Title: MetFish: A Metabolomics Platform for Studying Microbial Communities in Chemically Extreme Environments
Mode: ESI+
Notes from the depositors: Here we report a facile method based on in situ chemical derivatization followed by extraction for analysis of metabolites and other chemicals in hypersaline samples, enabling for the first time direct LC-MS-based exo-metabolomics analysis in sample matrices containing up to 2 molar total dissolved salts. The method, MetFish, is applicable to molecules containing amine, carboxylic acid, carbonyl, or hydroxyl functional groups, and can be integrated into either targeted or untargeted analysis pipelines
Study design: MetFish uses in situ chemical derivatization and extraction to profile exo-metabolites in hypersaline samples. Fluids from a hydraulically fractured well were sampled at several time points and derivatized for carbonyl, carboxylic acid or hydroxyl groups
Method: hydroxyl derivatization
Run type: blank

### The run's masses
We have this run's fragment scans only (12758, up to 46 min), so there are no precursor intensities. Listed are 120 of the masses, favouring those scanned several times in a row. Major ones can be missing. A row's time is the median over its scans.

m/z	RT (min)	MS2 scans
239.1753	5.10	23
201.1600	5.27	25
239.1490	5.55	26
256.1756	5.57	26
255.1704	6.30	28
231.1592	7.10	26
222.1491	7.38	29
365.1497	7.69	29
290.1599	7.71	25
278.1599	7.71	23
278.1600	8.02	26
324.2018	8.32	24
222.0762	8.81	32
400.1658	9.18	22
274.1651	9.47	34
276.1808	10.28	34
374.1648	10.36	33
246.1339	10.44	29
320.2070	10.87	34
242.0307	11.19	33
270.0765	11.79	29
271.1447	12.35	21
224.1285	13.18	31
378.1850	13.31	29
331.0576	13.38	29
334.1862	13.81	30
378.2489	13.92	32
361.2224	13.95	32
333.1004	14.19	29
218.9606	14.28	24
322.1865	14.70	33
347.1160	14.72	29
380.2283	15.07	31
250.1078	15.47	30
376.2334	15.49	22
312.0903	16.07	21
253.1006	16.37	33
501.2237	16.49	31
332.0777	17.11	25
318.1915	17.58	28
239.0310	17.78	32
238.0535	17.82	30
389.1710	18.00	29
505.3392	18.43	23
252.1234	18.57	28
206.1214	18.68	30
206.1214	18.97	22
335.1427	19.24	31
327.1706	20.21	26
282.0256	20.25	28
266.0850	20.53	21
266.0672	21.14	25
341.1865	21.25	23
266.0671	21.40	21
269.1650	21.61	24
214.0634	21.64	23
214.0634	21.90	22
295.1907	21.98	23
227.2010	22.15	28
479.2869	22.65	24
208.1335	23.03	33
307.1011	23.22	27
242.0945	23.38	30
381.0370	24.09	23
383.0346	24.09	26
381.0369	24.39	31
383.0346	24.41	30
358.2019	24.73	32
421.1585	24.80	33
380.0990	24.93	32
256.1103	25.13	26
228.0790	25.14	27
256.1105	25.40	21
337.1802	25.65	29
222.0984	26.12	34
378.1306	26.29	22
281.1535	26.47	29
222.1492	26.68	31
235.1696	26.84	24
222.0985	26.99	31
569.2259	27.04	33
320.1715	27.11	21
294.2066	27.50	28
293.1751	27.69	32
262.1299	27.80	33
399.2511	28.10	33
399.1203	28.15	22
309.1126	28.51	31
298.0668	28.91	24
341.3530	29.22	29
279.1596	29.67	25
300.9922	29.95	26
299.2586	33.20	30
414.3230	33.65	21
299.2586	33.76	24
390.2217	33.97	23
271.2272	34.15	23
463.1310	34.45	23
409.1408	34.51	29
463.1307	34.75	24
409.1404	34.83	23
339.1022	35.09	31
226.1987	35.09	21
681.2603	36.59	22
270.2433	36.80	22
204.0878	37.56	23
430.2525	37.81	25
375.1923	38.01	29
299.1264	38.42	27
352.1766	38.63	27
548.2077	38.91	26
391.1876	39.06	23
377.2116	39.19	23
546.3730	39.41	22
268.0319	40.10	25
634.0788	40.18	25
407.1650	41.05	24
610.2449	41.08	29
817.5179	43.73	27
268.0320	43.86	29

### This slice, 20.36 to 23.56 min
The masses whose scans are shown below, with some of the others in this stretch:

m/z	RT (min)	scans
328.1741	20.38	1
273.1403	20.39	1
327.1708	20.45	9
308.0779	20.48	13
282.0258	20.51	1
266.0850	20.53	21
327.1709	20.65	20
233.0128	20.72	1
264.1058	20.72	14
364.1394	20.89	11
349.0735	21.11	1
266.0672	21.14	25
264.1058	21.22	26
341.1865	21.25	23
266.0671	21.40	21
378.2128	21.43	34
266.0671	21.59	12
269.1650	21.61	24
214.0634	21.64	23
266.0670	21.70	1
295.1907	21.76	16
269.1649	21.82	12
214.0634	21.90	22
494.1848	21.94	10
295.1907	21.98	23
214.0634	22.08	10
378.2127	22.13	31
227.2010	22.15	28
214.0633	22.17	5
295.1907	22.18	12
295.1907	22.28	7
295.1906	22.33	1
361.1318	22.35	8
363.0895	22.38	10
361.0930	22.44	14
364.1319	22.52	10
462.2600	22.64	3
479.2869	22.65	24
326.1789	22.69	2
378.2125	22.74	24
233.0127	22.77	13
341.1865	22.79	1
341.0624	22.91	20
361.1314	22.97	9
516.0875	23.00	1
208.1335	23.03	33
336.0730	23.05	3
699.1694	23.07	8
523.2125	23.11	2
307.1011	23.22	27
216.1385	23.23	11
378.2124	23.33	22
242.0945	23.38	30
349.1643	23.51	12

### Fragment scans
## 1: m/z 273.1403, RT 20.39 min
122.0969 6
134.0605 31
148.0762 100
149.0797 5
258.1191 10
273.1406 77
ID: Best ion formula, uncertain: C16H18FN2O+. Estimated probability 0.68.
Possible structures for C16H17FN2O [M+H]+ (probability): 3-(dimethylamino)-N-(5-fluoro-2-methylphenyl)benzamide, Cc1ccc(F)cc1NC(=O)c1cccc(N(C)C)c1 0.18; 4-(dimethylamino)-N-(3-fluoro-4-methylphenyl)benzamide, Cc1ccc(NC(=O)c2ccc(N(C)C)cc2)cc1F 0.05; 4-(dimethylamino)-N-(4-fluoro-2-methylphenyl)benzamide, Cc1cc(F)ccc1NC(=O)c1ccc(N(C)C)cc1 0.03; none of these 0.74
Peaks: 273.1406 = C16H18FN2O+ precursor; 148.0762 = C9H10NO+; 134.0605 = C8H8NO+; 122.0969 = C8H12N+

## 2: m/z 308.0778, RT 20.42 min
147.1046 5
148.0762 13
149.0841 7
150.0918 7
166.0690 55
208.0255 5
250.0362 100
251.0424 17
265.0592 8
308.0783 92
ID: Best ion formula, uncertain: C15H18NO2S2+. Estimated probability 0.66.
Peaks: 308.0783 = C15H18NO2S2+ precursor; 250.0362 = C12H12NOS2+ (C3H6O lost); 208.0255 = C10H10NS2+; 166.0690 = C9H12NS+; 150.0918 = C9H12NO+; 148.0762 = C9H10NO+

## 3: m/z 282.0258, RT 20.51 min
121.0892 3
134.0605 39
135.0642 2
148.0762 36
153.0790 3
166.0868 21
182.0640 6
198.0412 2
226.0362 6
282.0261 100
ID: Ion C12H12NO3S2+; neutral C12H11NO3S2, RDBE 8; structure open.
Peaks: 282.0261 = C12H12NO3S2+ precursor; 226.0362 = C10H12NOS2+ (C2O2 lost); 198.0412 = C9H12NS2+ (C3O3 lost); 182.0640 = C9H12NOS+ (C3O2S lost); 148.0762 = C9H10NO+; 134.0605 = C8H8NO+

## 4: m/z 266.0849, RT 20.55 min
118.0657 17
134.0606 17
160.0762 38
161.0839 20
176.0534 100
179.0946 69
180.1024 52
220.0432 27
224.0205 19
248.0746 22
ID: Likely formula C13H15NO3S ([M+H]+, ion C13H16NO3S+). Estimated probability 0.84.
Peaks: 248.0746 = C13H14NO2S+ (H2O lost); 220.0432 = C11H10NO2S+ (C2H6O lost); 180.1024 = C10H14NO2+ (C3H2OS lost); 179.0946 = C10H13NO2+•; 176.0534 = C10H10NS+ (C3H6O3 lost); 161.0839 = C10H11NO+•; 160.0762 = C10H10NO+; 134.0606 = C8H8NO+; 118.0657 = C8H8N+

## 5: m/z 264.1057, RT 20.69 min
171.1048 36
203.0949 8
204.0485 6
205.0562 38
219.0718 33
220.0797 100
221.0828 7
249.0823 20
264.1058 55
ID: Likely formula C14H17NO2S ([M+H]+, ion C14H18NO2S+). Estimated probability 0.96.
Peaks: 264.1058 = C14H18NO2S+ precursor; 249.0823 = C13H15NO2S+•; 220.0797 = C12H14NOS+ (C2H4O lost); 219.0718 = C12H13NOS+•; 205.0562 = C11H11NOS+•; 204.0485 = C11H10NOS+ (C3H8O lost); 171.1048 = C12H13N+•

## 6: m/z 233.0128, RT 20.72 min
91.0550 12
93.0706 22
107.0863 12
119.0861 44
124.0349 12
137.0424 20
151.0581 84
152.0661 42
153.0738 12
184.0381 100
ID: By mass alone: 93.0706 C7H9+, 91.0550 C7H7+. No formula scored well. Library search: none.

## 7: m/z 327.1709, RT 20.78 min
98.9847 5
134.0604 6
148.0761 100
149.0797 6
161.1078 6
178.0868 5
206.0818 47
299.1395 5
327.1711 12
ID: Likely formula C19H22N2O3 ([M+H]+, ion C19H23N2O3+). Estimated probability 0.99. Class: Benzene and substituted derivatives.
Peaks: 327.1711 = C19H23N2O3+ precursor; 299.1395 = C17H19N2O3+ (C2H4 lost); 206.0818 = C11H12NO3+; 178.0868 = C10H12NO2+; 161.1078 = C10H13N2+; 148.0761 = C9H10NO+; 134.0604 = C8H8NO+

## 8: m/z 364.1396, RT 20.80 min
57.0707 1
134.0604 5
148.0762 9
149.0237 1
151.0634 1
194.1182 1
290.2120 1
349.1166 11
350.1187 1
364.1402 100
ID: Precursor ion composition C18H22NO7+; no structure assigned.
Peaks: 364.1402 = C18H22NO7+ precursor; 349.1166 = C17H19NO7+•; 194.1182 = C11H16NO2+; 149.0237 = C8H5O3+; 148.0762 = C9H10NO+; 134.0604 = C8H8NO+; 57.0707 = C4H9+

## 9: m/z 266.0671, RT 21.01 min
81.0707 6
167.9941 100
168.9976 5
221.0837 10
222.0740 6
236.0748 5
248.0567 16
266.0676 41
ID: Losses from the precursor: H2O to 248.0567. Candidate ion formulas, none certain: C12H12NO6+, score 0.81; C13H16NOS2+, score 0.18. Top candidate: [M+H]+ of C12H11NO6. Under C12H12NO6+: fragments: 248.0567 C12H10NO5+, 81.0707 C6H9+. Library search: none.

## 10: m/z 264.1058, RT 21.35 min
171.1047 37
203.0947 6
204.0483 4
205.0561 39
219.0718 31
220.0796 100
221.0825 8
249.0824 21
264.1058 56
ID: Likely formula C14H17NO2S ([M+H]+, ion C14H18NO2S+). Estimated probability 0.96. Class: Naphthalenes.
Peaks: 264.1058 = C14H18NO2S+ precursor; 249.0824 = C13H15NO2S+•; 220.0796 = C12H14NOS+ (C2H4O lost); 219.0718 = C12H13NOS+•; 205.0561 = C11H11NOS+•; 204.0483 = C11H10NOS+ (C3H8O lost); 171.1047 = C12H13N+•

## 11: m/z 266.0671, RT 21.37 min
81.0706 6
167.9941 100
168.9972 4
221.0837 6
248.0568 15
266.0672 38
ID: Tentatively 2-(1,3-benzothiazol-2-ylsulfanyl)cyclohexan-1-ol, OC1CCCCC1Sc1nc2ccccc2s1 or a related isomer (C13H15NOS2, [M+H]+). Estimated probability 0.52.
Possible structures for C13H15NOS2 [M+H]+ (probability): 2-(1,3-benzothiazol-2-ylsulfanyl)cyclohexan-1-ol, OC1CCCCC1Sc1nc2ccccc2s1 0.40; none of these 0.60
Peaks: 266.0672 = C13H16NOS2+ precursor; 248.0568 = C13H14NS2+ (H2O lost); 167.9941 = C7H6NS2+ (C6H10O lost); 81.0706 = C6H9+

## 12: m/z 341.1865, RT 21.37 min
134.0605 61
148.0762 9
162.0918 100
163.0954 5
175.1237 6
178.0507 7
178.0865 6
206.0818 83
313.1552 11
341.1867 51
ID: Likely formula C20H24N2O3 ([M+H]+, ion C20H25N2O3+). Estimated probability 0.93. Class: Benzene and substituted derivatives.
Peaks: 341.1867 = C20H25N2O3+ precursor; 313.1552 = C18H21N2O3+ (C2H4 lost); 206.0818 = C11H12NO3+; 178.0865 = C10H12NO2+; 178.0507 = C9H8NO3+; 175.1237 = C11H15N2+; 162.0918 = C10H12NO+; 148.0762 = C9H10NO+; 134.0605 = C8H8NO+

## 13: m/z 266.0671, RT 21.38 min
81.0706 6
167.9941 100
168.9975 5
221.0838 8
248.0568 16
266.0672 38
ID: Tentatively 2-(1,3-benzothiazol-2-ylsulfanyl)cyclohexan-1-ol, OC1CCCCC1Sc1nc2ccccc2s1 or a related isomer (C13H15NOS2, [M+H]+). Estimated probability 0.52.
Possible structures for C13H15NOS2 [M+H]+ (probability): 2-(1,3-benzothiazol-2-ylsulfanyl)cyclohexan-1-ol, OC1CCCCC1Sc1nc2ccccc2s1 0.39; none of these 0.61
Peaks: 266.0672 = C13H16NOS2+ precursor; 248.0568 = C13H14NS2+ (H2O lost); 167.9941 = C7H6NS2+ (C6H10O lost); 81.0706 = C6H9+

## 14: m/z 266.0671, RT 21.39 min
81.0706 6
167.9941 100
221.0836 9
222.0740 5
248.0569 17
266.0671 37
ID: Tentatively 2-(1,3-benzothiazol-2-ylsulfanyl)cyclohexan-1-ol, OC1CCCCC1Sc1nc2ccccc2s1 or a related isomer (C13H15NOS2, [M+H]+). Estimated probability 0.52. Class: Benzothiazoles.
Possible structures for C13H15NOS2 [M+H]+ (probability): 2-(1,3-benzothiazol-2-ylsulfanyl)cyclohexan-1-ol, OC1CCCCC1Sc1nc2ccccc2s1 0.39; none of these 0.61
Peaks: 266.0671 = C13H16NOS2+ precursor; 248.0569 = C13H14NS2+ (H2O lost); 167.9941 = C7H6NS2+ (C6H10O lost); 81.0706 = C6H9+

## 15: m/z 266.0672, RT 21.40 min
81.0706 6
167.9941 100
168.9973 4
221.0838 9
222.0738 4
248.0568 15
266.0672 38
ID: Tentatively 2-(1,3-benzothiazol-2-ylsulfanyl)cyclohexan-1-ol, OC1CCCCC1Sc1nc2ccccc2s1 or a related isomer (C13H15NOS2, [M+H]+). Estimated probability 0.52. Class: Benzothiazoles.
Possible structures for C13H15NOS2 [M+H]+ (probability): 2-(1,3-benzothiazol-2-ylsulfanyl)cyclohexan-1-ol, OC1CCCCC1Sc1nc2ccccc2s1 0.39; none of these 0.61
Peaks: 266.0672 = C13H16NOS2+ precursor; 248.0568 = C13H14NS2+ (H2O lost); 167.9941 = C7H6NS2+ (C6H10O lost); 81.0706 = C6H9+

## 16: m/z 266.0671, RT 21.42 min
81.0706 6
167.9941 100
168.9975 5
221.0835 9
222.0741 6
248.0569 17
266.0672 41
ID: Losses from the precursor: H2O to 248.0569. Candidate ion formulas, none certain: C12H12NO6+, score 0.86; C13H16NOS2+, score 0.13. Top candidate: [M+H]+ of C12H11NO6. Under C12H12NO6+: fragments: 248.0569 C12H10NO5+, 81.0706 C6H9+. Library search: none.

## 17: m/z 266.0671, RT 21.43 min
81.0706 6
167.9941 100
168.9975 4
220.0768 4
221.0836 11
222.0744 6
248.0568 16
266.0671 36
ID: Losses from the precursor: H2O to 248.0568. Candidate ion formulas, none certain: C12H12NO6+, score 0.80; C13H16NOS2+, score 0.18. Top candidate: [M+H]+ of C12H11NO6. Under C12H12NO6+: fragment formulas: 248.0568 C12H10NO5+, 81.0706 C6H9+. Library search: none.

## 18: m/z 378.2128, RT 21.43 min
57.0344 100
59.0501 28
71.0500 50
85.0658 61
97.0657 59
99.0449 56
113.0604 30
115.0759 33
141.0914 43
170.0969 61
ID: Best ion formula, uncertain: C17H32NO8+. Estimated probability 0.81.
Peaks: 170.0969 = C12H12N+; 141.0914 = C8H13O2+; 115.0759 = C6H11O2+; 113.0604 = C6H9O2+; 99.0449 = C5H7O2+; 97.0657 = C6H9O+; 85.0658 = C5H9O+; 71.0500 = C4H7O+; 59.0501 = C3H7O+; 57.0344 = C3H5O+

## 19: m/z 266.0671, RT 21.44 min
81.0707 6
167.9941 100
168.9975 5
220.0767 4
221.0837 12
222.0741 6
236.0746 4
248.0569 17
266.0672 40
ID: Losses from the precursor: H2O to 248.0569. Candidate ion formulas, none certain: C12H12NO6+, score 0.81; C13H16NOS2+, score 0.17. Top candidate: [M+H]+ of C12H11NO6. Under C12H12NO6+: fragment formulas: 248.0569 C12H10NO5+, 81.0707 C6H9+. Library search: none.

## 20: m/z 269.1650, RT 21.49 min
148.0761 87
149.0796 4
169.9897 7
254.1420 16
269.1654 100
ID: Likely Michler`s ketone, CN(C)c1ccc(C(=O)c2ccc(N(C)C)cc2)cc1 or a close isomer (C17H20N2O, [M+H]+). Estimated probability 0.88. Class: Benzene and substituted derivatives.
Possible structures for C17H20N2O [M+H]+ (probability): Michler`s ketone, CN(C)c1ccc(C(=O)c2ccc(N(C)C)cc2)cc1 0.49; none of these 0.51
Peaks: 269.1654 = C17H21N2O+ precursor; 254.1420 = C16H18N2O+•; 148.0761 = C9H10NO+

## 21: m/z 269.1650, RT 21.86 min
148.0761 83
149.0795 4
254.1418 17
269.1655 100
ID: Likely Michler`s ketone, CN(C)c1ccc(C(=O)c2ccc(N(C)C)cc2)cc1 or a close isomer (C17H20N2O, [M+H]+). Estimated probability 0.88. Class: Benzene and substituted derivatives.
Possible structures for C17H20N2O [M+H]+ (probability): Michler`s ketone, CN(C)c1ccc(C(=O)c2ccc(N(C)C)cc2)cc1 0.49; none of these 0.51
Peaks: 269.1655 = C17H21N2O+ precursor; 254.1418 = C16H18N2O+•; 148.0761 = C9H10NO+

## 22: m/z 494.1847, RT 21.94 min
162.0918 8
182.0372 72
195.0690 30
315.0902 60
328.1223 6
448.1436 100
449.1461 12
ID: Likely formula C27H28ClN3O4 ([M+H]+, ion C27H29ClN3O4+). Estimated probability 0.74.
Peaks: 448.1436 = C25H23ClN3O3+ (C2H6O lost); 328.1223 = C18H19ClN3O+; 315.0902 = C17H16ClN2O2+; 195.0690 = C10H12ClN2+; 182.0372 = C9H9ClNO+; 162.0918 = C10H12NO+

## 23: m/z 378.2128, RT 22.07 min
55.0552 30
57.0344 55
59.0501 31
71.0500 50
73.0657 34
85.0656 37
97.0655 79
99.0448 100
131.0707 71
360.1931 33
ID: Best ion formula, uncertain: C17H32NO8+. Estimated probability 0.81.
Possible structures for C17H28O8 [M+NH4]+ (probability): C(OCC(COCC1CO1)(COCC1CO1)COCC1CO1)C1CO1 0.19; none of these 0.81
Peaks: 131.0707 = C6H11O3+; 99.0448 = C5H7O2+; 97.0655 = C6H9O+; 85.0656 = C5H9O+; 73.0657 = C4H9O+; 71.0500 = C4H7O+; 59.0501 = C3H7O+; 57.0344 = C3H5O+; 55.0552 = C4H7+

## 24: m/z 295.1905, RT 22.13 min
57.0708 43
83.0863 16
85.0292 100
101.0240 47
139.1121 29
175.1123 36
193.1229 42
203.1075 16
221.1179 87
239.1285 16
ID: Likely formula C17H26O4 ([M+H]+, ion C17H27O4+). Estimated probability 0.87.
Peaks: 239.1285 = C13H19O4+ (C4H8 lost); 221.1179 = C13H17O3+ (C4H10O lost); 193.1229 = C12H17O2+; 175.1123 = C12H15O+; 139.1121 = C9H15O+; 101.0240 = C4H5O3+; 85.0292 = C4H5O2+; 83.0863 = C6H11+; 57.0708 = C4H9+

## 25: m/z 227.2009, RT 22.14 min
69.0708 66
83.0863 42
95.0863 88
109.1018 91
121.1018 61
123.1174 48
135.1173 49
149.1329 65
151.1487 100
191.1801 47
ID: Likely formula C14H26O2 ([M+H]+, ion C14H27O2+). Estimated probability 0.96.
Peaks: 191.1801 = C14H23+ (2 H2O lost); 151.1487 = C11H19+ (C3H8O2 lost); 149.1329 = C11H17+; 123.1174 = C9H15+; 121.1018 = C9H13+; 109.1018 = C8H13+; 95.0863 = C7H11+; 83.0863 = C6H11+; 69.0708 = C5H9+

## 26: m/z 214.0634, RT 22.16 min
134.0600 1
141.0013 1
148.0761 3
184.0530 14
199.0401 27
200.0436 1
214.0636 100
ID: Best ion formula, uncertain: C10H13ClNO2+. Estimated probability 0.58.
Possible structures for C10H12ClNO2 [M+H]+ (probability): CN(C)c1ccc(C(=O)OCCl)cc1 (in silico) 0.11; none of these 0.89
Peaks: 214.0636 = C10H13ClNO2+ precursor; 199.0401 = C9H10ClNO2+•; 184.0530 = C9H11ClNO+ (CH2O lost); 148.0761 = C9H10NO+ (CH3ClO lost); 134.0600 = C8H8NO+ (C2H5ClO lost)

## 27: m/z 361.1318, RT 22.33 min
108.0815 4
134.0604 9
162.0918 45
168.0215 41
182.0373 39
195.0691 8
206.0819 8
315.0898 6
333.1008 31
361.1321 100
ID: Likely formula C19H21ClN2O3 ([M+H]+, ion C19H22ClN2O3+). Estimated probability 0.92. Class: Benzene and substituted derivatives.
Possible structures for C19H21ClN2O3 [M+H]+ (probability): CCOC(=O)c1ccc(N(C)C(=O)c2ccc(N(C)C)c(Cl)c2)cc1 (in silico) 0.16; none of these 0.84
Peaks: 361.1321 = C19H22ClN2O3+ precursor; 333.1008 = C17H18ClN2O3+ (C2H4 lost); 206.0819 = C11H12NO3+; 195.0691 = C10H12ClN2+; 182.0373 = C9H9ClNO+; 168.0215 = C8H7ClNO+; 162.0918 = C10H12NO+; 134.0604 = C8H8NO+; 108.0815 = C7H10N+

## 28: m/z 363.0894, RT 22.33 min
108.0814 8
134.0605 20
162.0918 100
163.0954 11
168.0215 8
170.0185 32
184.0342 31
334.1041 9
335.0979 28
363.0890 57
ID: By mass alone: 108.0814 C7H10N+. No formula scored well. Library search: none.

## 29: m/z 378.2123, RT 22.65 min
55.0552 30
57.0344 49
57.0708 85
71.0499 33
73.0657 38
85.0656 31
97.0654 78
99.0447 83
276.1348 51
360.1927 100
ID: Likely formula C17H28O8 ([M+NH4]+, ion C17H32NO8+). Estimated probability 0.79.
Possible structures for C17H28O8 [M+NH4]+ (probability): C(OCC(COCC1CO1)(COCC1CO1)COCC1CO1)C1CO1 0.17; none of these 0.83
Peaks: 99.0447 = C5H7O2+; 97.0654 = C6H9O+; 85.0656 = C5H9O+; 73.0657 = C4H9O+; 71.0499 = C4H7O+; 57.0708 = C4H9+; 57.0344 = C3H5O+; 55.0552 = C4H7+

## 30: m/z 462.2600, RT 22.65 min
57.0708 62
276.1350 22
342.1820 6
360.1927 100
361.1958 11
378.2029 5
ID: Best ion formula, uncertain: C24H36N3O6+. Estimated probability 0.50.
Peaks: 378.2029 = C19H28N3O5+ (C5H8O lost); 360.1927 = C19H26N3O4+; 342.1820 = C19H24N3O3+; 276.1350 = C14H18N3O3+; 57.0708 = C4H9+

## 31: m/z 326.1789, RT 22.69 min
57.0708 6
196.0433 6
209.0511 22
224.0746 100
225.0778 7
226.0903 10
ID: Best ion formula, uncertain: C17H28NO3S+. Estimated probability 0.78.
Peaks: 226.0903 = C11H16NO2S+; 224.0746 = C11H14NO2S+; 209.0511 = C10H11NO2S+•; 196.0433 = C9H10NO2S+; 57.0708 = C4H9+

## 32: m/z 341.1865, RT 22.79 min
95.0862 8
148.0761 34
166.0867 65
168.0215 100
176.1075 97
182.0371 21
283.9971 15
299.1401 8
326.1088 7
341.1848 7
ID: Ion formula C20H25N2O3+; adduct and structure open. Estimated probability 0.99. Class: Benzene and substituted derivatives.
Peaks: 341.1848 = C20H25N2O3+ precursor; 299.1401 = C17H19N2O3+ (C3H6 lost); 176.1075 = C11H14NO+; 166.0867 = C9H12NO2+; 148.0761 = C9H10NO+; 95.0862 = C7H11+

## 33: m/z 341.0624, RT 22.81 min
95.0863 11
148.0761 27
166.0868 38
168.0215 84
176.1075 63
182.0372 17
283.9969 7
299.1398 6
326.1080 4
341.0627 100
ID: Best ion formula, uncertain: C16H16Cl2FN2O+. Estimated probability 0.53.
Peaks: 341.0627 = C16H16Cl2FN2O+ precursor; 182.0372 = C9H9ClNO+; 176.1075 = C11H14NO+; 168.0215 = C8H7ClNO+; 148.0761 = C9H10NO+; 95.0863 = C7H11+

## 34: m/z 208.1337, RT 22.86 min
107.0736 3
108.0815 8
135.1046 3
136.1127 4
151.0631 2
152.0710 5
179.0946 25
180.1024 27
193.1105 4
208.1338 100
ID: Level 3: related to the [M+H]+ ion of m-Cumenyl methylcarbamate, CNC(=O)Oc1cccc(C(C)C)c1, with +CH2 (+14.0157 Da). 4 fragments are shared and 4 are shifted. So [M+H]+ of C12H17NO2. Treat the relationship as a lead only.
Peaks: 208.1338 = C12H18NO2+ precursor; 193.1105 = C11H15NO2+•; 180.1024 = C10H14NO2+ (C2H4 lost); 179.0946 = C10H13NO2+•; 136.1127 = C9H14N+ (C3H4O2 lost); 135.1046 = C9H13N+•; 107.0736 = C7H9N+•

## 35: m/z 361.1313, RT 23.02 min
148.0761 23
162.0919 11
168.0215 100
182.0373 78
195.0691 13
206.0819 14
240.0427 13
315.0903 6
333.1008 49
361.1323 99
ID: Likely formula C19H21ClN2O3 ([M+H]+, ion C19H22ClN2O3+). Estimated probability 0.93. Class: Benzene and substituted derivatives.
Possible structures for C19H21ClN2O3 [M+H]+ (probability): CCOC(=O)c1ccc(N(C)C(=O)c2ccc(N(C)C)c(Cl)c2)cc1 (in silico) 0.16; none of these 0.84
Peaks: 361.1323 = C19H22ClN2O3+ precursor; 333.1008 = C17H18ClN2O3+ (C2H4 lost); 315.0903 = C17H16ClN2O2+ (C2H6O lost); 240.0427 = C11H11ClNO3+; 206.0819 = C11H12NO3+; 195.0691 = C10H12ClN2+; 182.0373 = C9H9ClNO+; 168.0215 = C8H7ClNO+; 162.0919 = C10H12NO+; 148.0761 = C9H10NO+

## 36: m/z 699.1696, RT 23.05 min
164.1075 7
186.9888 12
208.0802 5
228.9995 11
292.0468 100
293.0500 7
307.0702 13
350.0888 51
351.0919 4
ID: Possibly a dimer of the ion at 350.0888. Candidate ion formulas, none certain: C29H35N2O16S+, score 0.17. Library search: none.

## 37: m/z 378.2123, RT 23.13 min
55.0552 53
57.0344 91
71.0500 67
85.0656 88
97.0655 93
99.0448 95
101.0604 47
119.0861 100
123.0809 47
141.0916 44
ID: Ion formula C17H32NO8+; adduct and structure open. Estimated probability 0.91.
Possible structures for C17H28O8 [M+NH4]+ (probability): C(OCC(COCC1CO1)(COCC1CO1)COCC1CO1)C1CO1 0.17; none of these 0.83
Peaks: 141.0916 = C8H13O2+; 123.0809 = C8H11O+; 119.0861 = C9H11+; 101.0604 = C5H9O2+; 99.0448 = C5H7O2+; 97.0655 = C6H9O+; 85.0656 = C5H9O+; 71.0500 = C4H7O+; 57.0344 = C3H5O+; 55.0552 = C4H7+

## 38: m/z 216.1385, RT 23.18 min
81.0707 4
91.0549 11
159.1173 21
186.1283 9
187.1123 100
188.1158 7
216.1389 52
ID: Ion formula C14H18NO+; adduct and structure open. Estimated probability 1.00.
Peaks: 216.1389 = C14H18NO+ precursor; 187.1123 = C13H15O+ (CH3N lost); 186.1283 = C13H16N+ (CH2O lost); 159.1173 = C12H15+ (C2H3NO lost); 91.0549 = C7H7+; 81.0707 = C6H9+

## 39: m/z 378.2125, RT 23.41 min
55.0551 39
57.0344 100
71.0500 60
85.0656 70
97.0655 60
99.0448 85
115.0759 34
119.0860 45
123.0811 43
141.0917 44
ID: Ion formula C17H32NO8+; adduct and structure open. Estimated probability 0.91.
Possible structures for C17H28O8 [M+NH4]+ (probability): C(OCC(COCC1CO1)(COCC1CO1)COCC1CO1)C1CO1 0.17; none of these 0.83
Peaks: 141.0917 = C8H13O2+; 123.0811 = C8H11O+; 119.0860 = C9H11+; 115.0759 = C6H11O2+; 99.0448 = C5H7O2+; 97.0655 = C6H9O+; 85.0656 = C5H9O+; 71.0500 = C4H7O+; 57.0344 = C3H5O+; 55.0551 = C4H7+

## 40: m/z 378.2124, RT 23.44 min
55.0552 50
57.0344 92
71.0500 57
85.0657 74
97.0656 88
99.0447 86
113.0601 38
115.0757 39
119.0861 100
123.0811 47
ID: Ion formula C17H32NO8+; adduct and structure open. Estimated probability 0.91.
Possible structures for C17H28O8 [M+NH4]+ (probability): C(OCC(COCC1CO1)(COCC1CO1)COCC1CO1)C1CO1 0.17; none of these 0.83
Peaks: 123.0811 = C8H11O+; 119.0861 = C9H11+; 115.0757 = C6H11O2+; 113.0601 = C6H9O2+; 99.0447 = C5H7O2+; 97.0656 = C6H9O+; 85.0657 = C5H9O+; 71.0500 = C4H7O+; 57.0344 = C3H5O+; 55.0552 = C4H7+

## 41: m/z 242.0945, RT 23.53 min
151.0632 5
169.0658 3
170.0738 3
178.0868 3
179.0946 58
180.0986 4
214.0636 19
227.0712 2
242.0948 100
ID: Tentatively ethyl 4-[2-chloroethyl(methyl)amino]benzoate, CCOC(=O)c1ccc(N(C)CCCl)cc1 or a related isomer (C12H16ClNO2, [M+H]+). Estimated probability 0.52.
Possible structures for C12H16ClNO2 [M+H]+ (probability): ethyl 4-[2-chloroethyl(methyl)amino]benzoate, CCOC(=O)c1ccc(N(C)CCCl)cc1 0.39; none of these 0.61
Peaks: 242.0948 = C12H17ClNO2+ precursor; 214.0636 = C10H13ClNO2+ (C2H4 lost); 179.0946 = C10H13NO2+•; 178.0868 = C10H12NO2+ (C2H5Cl lost); 170.0738 = C9H13ClN+ (C3H4O2 lost)

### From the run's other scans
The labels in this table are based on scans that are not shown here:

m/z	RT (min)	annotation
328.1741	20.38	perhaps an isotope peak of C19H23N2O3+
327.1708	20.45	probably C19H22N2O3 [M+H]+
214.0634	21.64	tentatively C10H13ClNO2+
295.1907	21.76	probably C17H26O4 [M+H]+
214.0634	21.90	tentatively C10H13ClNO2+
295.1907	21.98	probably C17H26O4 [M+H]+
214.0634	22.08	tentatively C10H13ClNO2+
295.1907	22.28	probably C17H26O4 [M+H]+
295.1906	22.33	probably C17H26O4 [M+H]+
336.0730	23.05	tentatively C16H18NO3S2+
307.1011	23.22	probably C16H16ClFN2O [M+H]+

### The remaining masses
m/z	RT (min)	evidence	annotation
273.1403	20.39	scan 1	tentatively C16H18FN2O+
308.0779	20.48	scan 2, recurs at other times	tentatively C15H18NO2S2+ (perhaps background, or a peak's tail)
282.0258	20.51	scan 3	C12H12NO3S2+
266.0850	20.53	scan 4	probably C13H15NO3S [M+H]+
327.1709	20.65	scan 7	probably C19H22N2O3 [M+H]+
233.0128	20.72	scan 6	unknown
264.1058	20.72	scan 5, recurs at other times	probably C14H17NO2S [M+H]+ (perhaps background, or a peak's tail)
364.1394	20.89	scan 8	C18H22NO7+
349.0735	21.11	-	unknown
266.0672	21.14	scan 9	unknown
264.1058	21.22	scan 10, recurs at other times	probably C14H17NO2S [M+H]+ (perhaps background, or a peak's tail)
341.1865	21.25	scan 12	probably C20H24N2O3 [M+H]+
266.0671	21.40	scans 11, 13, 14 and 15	tentatively 2-(1,3-benzothiazol-2-ylsulfanyl)cyclohexan-1-ol or an isomer, C13H15NOS2 [M+H]+, usually a lab contaminant
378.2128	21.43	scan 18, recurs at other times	tentatively C17H32NO8+ (perhaps background, or a peak's tail)
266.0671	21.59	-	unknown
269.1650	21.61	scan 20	likely Michler`s ketone or an isomer, C17H20N2O [M+H]+, usually a lab contaminant
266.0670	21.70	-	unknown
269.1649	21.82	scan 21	likely Michler`s ketone or an isomer, C17H20N2O [M+H]+, usually a lab contaminant
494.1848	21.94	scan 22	probably C27H28ClN3O4 [M+H]+
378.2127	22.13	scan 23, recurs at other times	tentatively C17H32NO8+ (perhaps background, or a peak's tail)
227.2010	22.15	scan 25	probably C14H26O2 [M+H]+
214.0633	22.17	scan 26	tentatively C10H13ClNO2+
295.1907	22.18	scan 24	probably C17H26O4 [M+H]+
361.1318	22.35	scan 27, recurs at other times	probably C19H21ClN2O3 [M+H]+ (perhaps background, or a peak's tail)
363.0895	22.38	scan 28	unknown
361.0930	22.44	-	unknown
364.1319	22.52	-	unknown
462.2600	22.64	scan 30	tentatively C24H36N3O6+
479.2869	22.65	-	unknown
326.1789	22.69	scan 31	tentatively C17H28NO3S+
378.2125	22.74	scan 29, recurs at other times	probably C17H28O8 [M+NH4]+ (perhaps background, or a peak's tail)
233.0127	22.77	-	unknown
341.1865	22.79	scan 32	C20H25N2O3+
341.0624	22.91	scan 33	tentatively C16H16Cl2FN2O+
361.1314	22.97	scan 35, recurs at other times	probably C19H21ClN2O3 [M+H]+ (perhaps background, or a peak's tail)
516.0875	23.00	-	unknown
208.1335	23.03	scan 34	probably C12H17NO2 [M+H]+
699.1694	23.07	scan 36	unknown
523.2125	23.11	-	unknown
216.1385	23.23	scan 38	C14H18NO+
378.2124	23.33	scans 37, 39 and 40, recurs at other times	C17H32NO8+ (perhaps background, or a peak's tail)
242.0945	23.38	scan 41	tentatively ethyl 4-[2-chloroethyl(methyl)amino]benzoate or an isomer, C12H16ClNO2 [M+H]+
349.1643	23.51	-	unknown